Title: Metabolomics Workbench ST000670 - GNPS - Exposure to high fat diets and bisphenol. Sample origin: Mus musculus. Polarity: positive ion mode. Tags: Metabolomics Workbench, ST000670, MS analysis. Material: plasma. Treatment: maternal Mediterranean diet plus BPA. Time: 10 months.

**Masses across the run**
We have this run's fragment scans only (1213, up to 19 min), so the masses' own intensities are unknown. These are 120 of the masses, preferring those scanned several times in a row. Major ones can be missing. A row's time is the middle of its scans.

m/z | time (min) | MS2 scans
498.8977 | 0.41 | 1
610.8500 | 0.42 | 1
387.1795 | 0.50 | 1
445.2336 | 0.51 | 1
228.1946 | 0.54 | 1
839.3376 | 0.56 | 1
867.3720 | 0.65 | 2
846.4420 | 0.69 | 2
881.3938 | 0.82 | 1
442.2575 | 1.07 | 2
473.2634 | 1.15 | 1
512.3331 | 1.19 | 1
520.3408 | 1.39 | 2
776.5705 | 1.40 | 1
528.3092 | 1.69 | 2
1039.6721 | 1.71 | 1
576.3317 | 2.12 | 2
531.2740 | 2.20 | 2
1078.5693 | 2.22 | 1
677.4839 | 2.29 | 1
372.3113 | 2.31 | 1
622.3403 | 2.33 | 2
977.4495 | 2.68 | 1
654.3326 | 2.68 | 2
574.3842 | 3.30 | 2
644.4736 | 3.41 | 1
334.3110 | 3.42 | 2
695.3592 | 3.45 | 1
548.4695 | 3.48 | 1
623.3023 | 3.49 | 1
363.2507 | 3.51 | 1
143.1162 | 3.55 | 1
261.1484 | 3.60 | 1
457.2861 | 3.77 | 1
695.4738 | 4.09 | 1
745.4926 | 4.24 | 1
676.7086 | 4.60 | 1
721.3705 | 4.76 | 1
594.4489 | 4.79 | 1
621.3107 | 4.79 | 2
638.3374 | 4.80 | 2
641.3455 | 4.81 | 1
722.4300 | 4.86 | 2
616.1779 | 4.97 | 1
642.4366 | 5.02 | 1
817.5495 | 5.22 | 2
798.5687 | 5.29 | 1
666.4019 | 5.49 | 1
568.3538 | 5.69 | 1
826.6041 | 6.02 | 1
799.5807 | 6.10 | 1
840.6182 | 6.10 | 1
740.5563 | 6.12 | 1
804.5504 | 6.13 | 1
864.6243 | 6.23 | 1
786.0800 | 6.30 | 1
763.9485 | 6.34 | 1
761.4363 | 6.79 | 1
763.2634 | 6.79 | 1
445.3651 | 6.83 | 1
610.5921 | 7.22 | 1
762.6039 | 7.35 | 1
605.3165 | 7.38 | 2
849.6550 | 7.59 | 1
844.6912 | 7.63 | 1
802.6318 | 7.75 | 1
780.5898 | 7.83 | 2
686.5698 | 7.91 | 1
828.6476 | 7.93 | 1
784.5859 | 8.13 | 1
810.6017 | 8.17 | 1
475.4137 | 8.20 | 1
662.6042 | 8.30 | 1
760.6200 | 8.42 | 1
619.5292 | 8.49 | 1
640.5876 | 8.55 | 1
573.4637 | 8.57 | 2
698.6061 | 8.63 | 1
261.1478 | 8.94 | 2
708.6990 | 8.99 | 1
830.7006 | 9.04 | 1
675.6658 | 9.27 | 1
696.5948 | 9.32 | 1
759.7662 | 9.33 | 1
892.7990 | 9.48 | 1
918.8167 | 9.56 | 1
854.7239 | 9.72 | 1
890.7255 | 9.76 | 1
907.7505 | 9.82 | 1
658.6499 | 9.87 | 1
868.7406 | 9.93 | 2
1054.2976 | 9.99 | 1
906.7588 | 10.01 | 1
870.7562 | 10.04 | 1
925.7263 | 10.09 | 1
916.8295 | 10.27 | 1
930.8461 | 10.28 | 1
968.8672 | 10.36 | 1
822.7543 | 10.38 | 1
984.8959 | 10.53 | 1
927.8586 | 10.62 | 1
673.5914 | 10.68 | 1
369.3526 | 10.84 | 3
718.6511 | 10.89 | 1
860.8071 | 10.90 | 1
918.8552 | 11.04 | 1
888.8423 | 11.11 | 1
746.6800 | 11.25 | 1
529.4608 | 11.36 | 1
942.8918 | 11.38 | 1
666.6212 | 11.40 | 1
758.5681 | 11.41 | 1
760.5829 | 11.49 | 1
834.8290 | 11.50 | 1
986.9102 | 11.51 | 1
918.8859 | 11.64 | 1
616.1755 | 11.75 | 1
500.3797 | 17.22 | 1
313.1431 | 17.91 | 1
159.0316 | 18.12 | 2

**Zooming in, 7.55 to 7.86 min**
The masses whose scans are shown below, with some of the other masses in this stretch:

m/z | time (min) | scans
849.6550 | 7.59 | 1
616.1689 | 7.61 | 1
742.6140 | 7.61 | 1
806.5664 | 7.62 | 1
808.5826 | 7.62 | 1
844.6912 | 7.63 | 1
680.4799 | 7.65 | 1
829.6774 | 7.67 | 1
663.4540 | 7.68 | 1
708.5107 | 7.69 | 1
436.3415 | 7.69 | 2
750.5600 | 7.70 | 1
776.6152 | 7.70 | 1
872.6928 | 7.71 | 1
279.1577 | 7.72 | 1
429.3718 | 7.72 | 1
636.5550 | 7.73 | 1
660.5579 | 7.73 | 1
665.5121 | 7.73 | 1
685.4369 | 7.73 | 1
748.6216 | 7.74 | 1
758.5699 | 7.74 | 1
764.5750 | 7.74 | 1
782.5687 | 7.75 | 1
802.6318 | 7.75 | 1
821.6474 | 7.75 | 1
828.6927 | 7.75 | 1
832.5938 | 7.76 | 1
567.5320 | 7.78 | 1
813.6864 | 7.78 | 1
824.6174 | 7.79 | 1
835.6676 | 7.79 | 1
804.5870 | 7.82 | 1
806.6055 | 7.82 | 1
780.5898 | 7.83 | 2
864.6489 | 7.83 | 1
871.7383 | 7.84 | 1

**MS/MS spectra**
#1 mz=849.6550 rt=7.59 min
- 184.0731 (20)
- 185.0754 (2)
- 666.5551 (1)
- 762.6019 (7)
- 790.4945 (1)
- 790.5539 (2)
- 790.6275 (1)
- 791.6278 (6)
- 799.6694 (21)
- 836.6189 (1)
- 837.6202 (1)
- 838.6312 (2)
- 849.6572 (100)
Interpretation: Best ion formula, uncertain: C50H91NO7P+. What was isolated is the M+1 isotope of that ion.

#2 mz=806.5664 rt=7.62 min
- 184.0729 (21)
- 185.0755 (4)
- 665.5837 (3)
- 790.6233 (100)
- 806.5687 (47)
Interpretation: Best ion formula, uncertain: C46H81NO8P+. Some main peaks are unassigned, so the spectrum may be mixed.

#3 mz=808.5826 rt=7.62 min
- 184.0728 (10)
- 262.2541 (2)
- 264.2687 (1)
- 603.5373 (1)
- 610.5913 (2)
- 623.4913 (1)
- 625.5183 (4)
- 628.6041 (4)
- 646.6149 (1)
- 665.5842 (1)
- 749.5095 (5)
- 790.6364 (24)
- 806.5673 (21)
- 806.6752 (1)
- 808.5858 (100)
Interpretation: Best ion formula, uncertain: C44H84NNaO8P+. A better scan would help confirm this.

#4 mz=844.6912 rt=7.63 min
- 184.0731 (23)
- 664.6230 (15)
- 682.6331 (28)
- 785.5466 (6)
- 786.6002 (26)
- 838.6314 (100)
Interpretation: Ion formula C48H94NO10+; adduct and structure open. A better scan would help confirm this. Some main peaks are unassigned, so the spectrum may be mixed.

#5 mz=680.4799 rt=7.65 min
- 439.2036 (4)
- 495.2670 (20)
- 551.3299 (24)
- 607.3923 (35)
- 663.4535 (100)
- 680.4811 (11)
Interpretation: Likely Tris(2,4-di-tert-butylphenyl)phosphate, CC(C)(C)c1ccc(OP(=O)(Oc2ccc(C(C)(C)C)cc2C(C)(C)C)Oc2ccc(C(C)(C)C)cc2C(C)(C)C)c(C(C)(C)C)c1 (C42H63O4P, [M+NH4]+). Class: Organic phosphoric acids and derivatives.
Assigned peaks:
680.4811: C42H67NO4P+ precursor
663.4535: C42H64O4P+ (NH3 lost)
607.3923: C38H56O4P+ (C4H11N lost)
551.3299: C34H48O4P+
495.2670: C30H40O4P+
439.2036: C26H32O4P+
Possible structures for C42H63O4P [M+NH4]+ (probability):
Tris(2,4-di-tert-butylphenyl)phosphate, CC(C)(C)c1ccc(OP(=O)(Oc2ccc(C(C)(C)C)cc2C(C)(C)C)Oc2ccc(C(C)(C)C)cc2C(C)(C)C)c(C(C)(C)C)c1, p=0.73
tris(3,5-ditert-butylphenyl) phosphate, CC(C)(C)c1cc(OP(=O)(Oc2cc(C(C)(C)C)cc(C(C)(C)C)c2)Oc2cc(C(C)(C)C)cc(C(C)(C)C)c2)cc(C(C)(C)C)c1, p=0.04
none of these, p=0.23

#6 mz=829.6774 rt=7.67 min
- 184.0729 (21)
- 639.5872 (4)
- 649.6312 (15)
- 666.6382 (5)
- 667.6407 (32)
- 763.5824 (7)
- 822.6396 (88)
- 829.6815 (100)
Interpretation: Best ion formula, uncertain: C47H94N2O7P+. A better scan would help confirm this.

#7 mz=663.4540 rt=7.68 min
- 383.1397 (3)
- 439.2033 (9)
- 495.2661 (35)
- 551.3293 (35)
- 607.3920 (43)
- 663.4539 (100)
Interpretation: Comes out with scan 5, and the two masses fit one molecule, C42H63O4P, as [M+NH4]+ there and [M+H]+ here. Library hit: Tris(2,4-di-tert-butylphenyl)phosphate; C42H63O4P; [M+H]+; CC(C)(C)c1ccc(OP(=O)(Oc2ccc(C(C)(C)C)cc2C(C)(C)C)Oc2ccc(C(C)(C)C)cc2C(C)(C)C)c(C(C)(C)C)c1. (Organic phosphoric acids and derivatives).
Assigned peaks:
663.4539: C42H64O4P+ precursor
607.3920: C38H56O4P+ (C4H8 lost)
551.3293: C34H48O4P+
495.2661: C30H40O4P+
439.2033: C26H32O4P+
383.1397: C22H24O4P+

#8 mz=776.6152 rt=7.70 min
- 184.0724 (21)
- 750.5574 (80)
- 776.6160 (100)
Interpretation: Best ion formula, uncertain: C43H87NO8P+.

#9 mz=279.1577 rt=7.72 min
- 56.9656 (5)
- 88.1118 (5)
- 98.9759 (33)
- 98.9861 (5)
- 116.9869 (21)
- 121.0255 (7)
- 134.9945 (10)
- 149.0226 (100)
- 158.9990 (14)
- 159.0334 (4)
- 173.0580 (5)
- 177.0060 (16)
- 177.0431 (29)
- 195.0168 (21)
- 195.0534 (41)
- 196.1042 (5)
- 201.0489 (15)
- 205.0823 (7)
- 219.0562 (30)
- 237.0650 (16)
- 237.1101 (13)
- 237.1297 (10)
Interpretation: Ion C16H23O4+, likely [M+H]+ of C16H22O4; structure open. Some main peaks are unassigned, so the spectrum may be mixed.

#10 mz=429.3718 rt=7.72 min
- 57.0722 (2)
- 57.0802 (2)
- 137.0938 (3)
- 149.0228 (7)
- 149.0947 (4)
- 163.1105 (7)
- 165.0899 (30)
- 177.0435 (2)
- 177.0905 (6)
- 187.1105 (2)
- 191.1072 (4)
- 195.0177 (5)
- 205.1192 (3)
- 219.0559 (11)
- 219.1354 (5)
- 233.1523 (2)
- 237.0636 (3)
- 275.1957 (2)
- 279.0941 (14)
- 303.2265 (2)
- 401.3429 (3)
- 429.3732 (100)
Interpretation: Ion formula C29H49O2+; adduct and structure open. A better scan would help confirm this.

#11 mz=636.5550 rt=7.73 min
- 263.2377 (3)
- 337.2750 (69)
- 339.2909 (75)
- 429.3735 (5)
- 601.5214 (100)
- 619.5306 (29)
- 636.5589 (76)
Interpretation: Fragments are those of a diacylglycerol. Mass fits DG 18:1_18:2, C39H70O5, as [M+NH4]+.
Assigned peaks:
636.5589: C39H74NO5+ precursor
619.5306: C39H71O5+ (NH3 lost)
601.5214: C39H69O4+ (H2O + NH3 lost)
339.2909: C21H39O3+
337.2750: C21H37O3+

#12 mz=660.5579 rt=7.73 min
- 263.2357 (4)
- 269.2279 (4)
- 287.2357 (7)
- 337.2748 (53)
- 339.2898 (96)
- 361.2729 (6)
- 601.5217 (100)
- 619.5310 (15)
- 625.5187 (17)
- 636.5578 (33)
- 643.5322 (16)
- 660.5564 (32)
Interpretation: Ion formula C41H74NO5+; adduct and structure open. Class: Glycerolipids.
Assigned peaks:
660.5564: C41H74NO5+ precursor
643.5322: C41H71O5+ (NH3 lost)
625.5187: C41H69O4+ (H2O + NH3 lost)
619.5310: C39H71O5+ (C2H3N lost)
601.5217: C39H69O4+ (C2H5NO lost)
361.2729: C23H37O3+
339.2898: C21H39O3+
337.2748: C21H37O3+
287.2357: C20H31O+

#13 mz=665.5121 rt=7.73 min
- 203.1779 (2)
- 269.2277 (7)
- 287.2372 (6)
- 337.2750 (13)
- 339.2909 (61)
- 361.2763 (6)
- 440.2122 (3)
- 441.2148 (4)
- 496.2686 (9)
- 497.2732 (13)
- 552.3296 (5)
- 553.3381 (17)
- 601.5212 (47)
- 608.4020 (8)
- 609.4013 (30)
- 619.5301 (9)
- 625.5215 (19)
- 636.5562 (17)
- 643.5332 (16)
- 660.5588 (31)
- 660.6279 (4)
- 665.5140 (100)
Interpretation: Best ion formula, uncertain: C41H70NaO5+.

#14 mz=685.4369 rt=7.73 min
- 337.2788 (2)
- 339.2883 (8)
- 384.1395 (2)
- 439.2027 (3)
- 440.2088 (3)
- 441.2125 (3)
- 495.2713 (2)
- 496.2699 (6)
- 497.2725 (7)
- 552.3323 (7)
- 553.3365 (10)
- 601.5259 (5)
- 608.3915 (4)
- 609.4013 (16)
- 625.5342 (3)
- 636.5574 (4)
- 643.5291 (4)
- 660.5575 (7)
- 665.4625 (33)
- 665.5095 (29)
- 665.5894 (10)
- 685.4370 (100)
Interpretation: Elutes with scan 5, and the two masses fit one molecule, C42H63O4P, as [M+NH4]+ there and [M+Na]+ here. That would make the ion C42H63NaO4P+.

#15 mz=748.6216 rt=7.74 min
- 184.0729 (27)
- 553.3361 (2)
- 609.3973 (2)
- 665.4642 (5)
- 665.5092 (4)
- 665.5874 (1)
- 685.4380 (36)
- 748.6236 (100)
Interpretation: Lipid: PC O-34:0 (C42H86NO7P, [M+H]+). Sum composition; the individual chains are not resolved.
Assigned peaks:
748.6236: C42H87NO7P+ precursor
184.0729: C5H15NO4P+

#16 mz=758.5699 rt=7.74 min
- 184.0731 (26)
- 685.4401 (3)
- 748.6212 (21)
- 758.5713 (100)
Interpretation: Lipid PC 34:2 (C42H80NO8P, [M+H]+); chains and positions are not fixed.
Assigned peaks:
758.5713: C42H81NO8P+ precursor
184.0731: C5H15NO4P+

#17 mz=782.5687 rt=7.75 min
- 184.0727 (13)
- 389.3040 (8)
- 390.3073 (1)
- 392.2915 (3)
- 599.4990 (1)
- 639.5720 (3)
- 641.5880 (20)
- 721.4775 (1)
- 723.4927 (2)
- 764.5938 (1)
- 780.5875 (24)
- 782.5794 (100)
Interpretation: Ion formula C44H81NO8P+; adduct and structure open. Class: Glycerophospholipids.
Assigned peaks:
723.4927: C41H72O8P+ (C3H9N lost)
641.5880: C43H77O3+
639.5720: C43H75O3+
392.2915: C20H43NO4P+
389.3040: C25H41O3+
184.0727: C5H15NO4P+

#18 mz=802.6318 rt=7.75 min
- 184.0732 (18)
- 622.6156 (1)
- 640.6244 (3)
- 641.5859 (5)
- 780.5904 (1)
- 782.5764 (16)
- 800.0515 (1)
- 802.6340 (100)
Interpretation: phosphatidylcholine; PC 37:1; C45H88NO8P; [M+H]+.
Assigned peaks:
802.6340: C45H89NO8P+ precursor
641.5859: C43H77O3+
640.6244: C40H82NO4+
622.6156: C40H80NO3+
184.0732: C5H15NO4P+

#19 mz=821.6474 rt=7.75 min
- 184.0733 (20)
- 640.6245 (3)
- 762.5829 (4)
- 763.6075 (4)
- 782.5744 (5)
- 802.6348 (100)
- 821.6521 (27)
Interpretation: Lipid SM 41:2;O2 (C46H91N2O6P, [M+Na]+); chains and positions are not fixed.

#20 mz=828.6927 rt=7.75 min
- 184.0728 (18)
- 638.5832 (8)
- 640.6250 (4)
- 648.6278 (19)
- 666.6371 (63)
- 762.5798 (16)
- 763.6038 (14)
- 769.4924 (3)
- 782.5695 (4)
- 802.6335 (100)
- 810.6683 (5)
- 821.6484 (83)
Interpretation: Best ion formula, uncertain: C48H94NO9+. Some main peaks are unassigned, so the spectrum may be mixed.

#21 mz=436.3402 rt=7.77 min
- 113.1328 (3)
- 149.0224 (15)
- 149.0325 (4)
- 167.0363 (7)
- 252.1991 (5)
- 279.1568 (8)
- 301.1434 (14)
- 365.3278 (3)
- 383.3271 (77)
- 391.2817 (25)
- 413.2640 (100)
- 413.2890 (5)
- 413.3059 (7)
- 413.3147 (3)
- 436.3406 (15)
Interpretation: Ion formula C26H46NO4+; adduct and structure open. A better scan would help confirm this. Some main peaks are unassigned, so the spectrum may be mixed.

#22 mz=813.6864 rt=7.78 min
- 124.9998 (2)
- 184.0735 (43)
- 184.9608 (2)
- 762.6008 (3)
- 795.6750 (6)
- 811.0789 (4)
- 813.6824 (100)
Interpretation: [M+H]+ of SM 42:2;O2, C47H93N2O6P (rule-based lipid annotation).
Assigned peaks:
813.6824: C47H94N2O6P+ precursor
795.6750: C47H92N2O5P+ (H2O lost)
184.0735: C5H15NO4P+
124.9998: C2H6O4P+

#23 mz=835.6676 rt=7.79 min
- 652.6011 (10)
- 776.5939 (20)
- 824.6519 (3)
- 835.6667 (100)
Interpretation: Elutes with scan 22, and together they fit one molecule, C47H93N2O6P, as [M+H]+ there and [M+Na]+ here. Lipid SM 42:2;O2 (C47H93N2O6P, [M+Na]+); chains and positions are not fixed.
Assigned peaks:
835.6667: C47H93N2NaO6P+ precursor
776.5939: C44H84NNaO6P+ (C3H9N lost)

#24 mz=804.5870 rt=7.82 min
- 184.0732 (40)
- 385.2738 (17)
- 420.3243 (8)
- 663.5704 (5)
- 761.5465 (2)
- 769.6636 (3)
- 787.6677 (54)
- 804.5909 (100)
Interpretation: Ion formula C47H83NO7P+; adduct and structure open. Class: Glycerophospholipids.
Assigned peaks:
804.5909: C47H83NO7P+ precursor
663.5704: C45H75O3+
184.0732: C5H15NO4P+

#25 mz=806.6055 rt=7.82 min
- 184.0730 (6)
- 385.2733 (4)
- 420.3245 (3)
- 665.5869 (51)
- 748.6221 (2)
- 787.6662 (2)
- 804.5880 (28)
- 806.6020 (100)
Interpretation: Best ion formula, uncertain: C47H85NO7P+. Class: Glycerophospholipids. A better scan would help confirm this.
Assigned peaks:
806.6020: C47H85NO7P+ precursor
665.5869: C45H77O3+
184.0730: C5H15NO4P+

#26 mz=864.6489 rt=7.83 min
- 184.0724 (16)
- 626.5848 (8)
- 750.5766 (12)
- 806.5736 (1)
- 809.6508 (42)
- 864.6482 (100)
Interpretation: Best ion formula, uncertain: C50H91NO8P+.

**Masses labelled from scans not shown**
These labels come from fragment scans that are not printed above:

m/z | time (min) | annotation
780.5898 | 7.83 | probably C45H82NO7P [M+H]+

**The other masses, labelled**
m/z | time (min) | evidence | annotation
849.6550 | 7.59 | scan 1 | perhaps an isotope peak of C50H91NO7P+
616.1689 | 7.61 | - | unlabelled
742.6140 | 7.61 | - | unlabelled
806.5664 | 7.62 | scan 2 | tentatively C46H81NO8P+ (the spectrum may be mixed)
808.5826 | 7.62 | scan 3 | tentatively C44H84NNaO8P+
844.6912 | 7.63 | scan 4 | probably C48H94NO10+ (the spectrum may be mixed)
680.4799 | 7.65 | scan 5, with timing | probably [M+NH4]+ of the molecule that gives 663.4540 (putatively Tris(2,4-di-tert-butylphenyl)phosphate), usually a lab contaminant
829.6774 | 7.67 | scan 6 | tentatively C47H94N2O7P+
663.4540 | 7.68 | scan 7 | putatively Tris(2,4-di-tert-butylphenyl)phosphate, C42H63O4P [M+H]+, usually a lab contaminant
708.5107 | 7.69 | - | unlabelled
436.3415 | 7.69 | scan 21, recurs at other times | probably C26H46NO4+ (the spectrum may be mixed) (perhaps background, or a peak's tail)
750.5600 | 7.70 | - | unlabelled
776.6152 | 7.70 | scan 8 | tentatively C43H87NO8P+
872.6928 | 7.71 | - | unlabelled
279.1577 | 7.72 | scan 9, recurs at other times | probably C16H22O4 [M+H]+ (the spectrum may be mixed) (perhaps background, or a peak's tail)
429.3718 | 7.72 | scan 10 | probably C29H49O2+
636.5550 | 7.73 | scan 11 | DG 18:1_18:2, C39H70O5 [M+NH4]+
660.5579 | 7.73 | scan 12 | C41H74NO5+
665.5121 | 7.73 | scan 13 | tentatively C41H70NaO5+
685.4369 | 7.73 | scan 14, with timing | probably [M+Na]+ of the molecule that gives 663.4540 (putatively Tris(2,4-di-tert-butylphenyl)phosphate), usually a lab contaminant
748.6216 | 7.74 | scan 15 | PC O-34:0, C42H86NO7P [M+H]+
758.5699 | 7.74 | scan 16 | PC 34:2, C42H80NO8P [M+H]+
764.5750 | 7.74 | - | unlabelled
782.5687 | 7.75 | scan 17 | C44H81NO8P+
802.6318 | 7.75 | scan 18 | PC 37:1, C45H88NO8P [M+H]+
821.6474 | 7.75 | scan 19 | SM 41:2;O2, C46H91N2O6P [M+Na]+
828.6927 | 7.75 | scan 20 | tentatively C48H94NO9+ (the spectrum may be mixed)
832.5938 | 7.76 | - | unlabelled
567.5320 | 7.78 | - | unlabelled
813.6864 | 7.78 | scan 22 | SM 42:2;O2, C47H93N2O6P [M+H]+
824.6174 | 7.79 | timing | probably [M+Na]+ of the molecule that gives 802.6318 (PC 37:1)
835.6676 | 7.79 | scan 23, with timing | probably [M+Na]+ of the molecule that gives 813.6864 (SM 42:2;O2)
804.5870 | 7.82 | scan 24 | C47H83NO7P+
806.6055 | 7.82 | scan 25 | tentatively C47H85NO7P+
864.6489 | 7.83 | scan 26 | tentatively C50H91NO8P+
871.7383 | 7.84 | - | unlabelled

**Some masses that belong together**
- At 7.68 min, 3 masses probably come from one molecule, putatively Tris(2,4-di-tert-butylphenyl)phosphate (C42H63O4P), usually a lab contaminant: 663.4540 [M+H]+, 685.4369 [M+Na]+ and 680.4799 [M+NH4]+.
- At 7.75 min, 2 masses probably come from one molecule, PC 37:1 (C45H88NO8P): 802.6318 [M+H]+ and 824.6174 [M+Na]+.
- At 7.78 min, 2 masses probably come from one molecule, SM 42:2;O2 (C47H93N2O6P): 813.6864 [M+H]+ and 835.6676 [M+Na]+.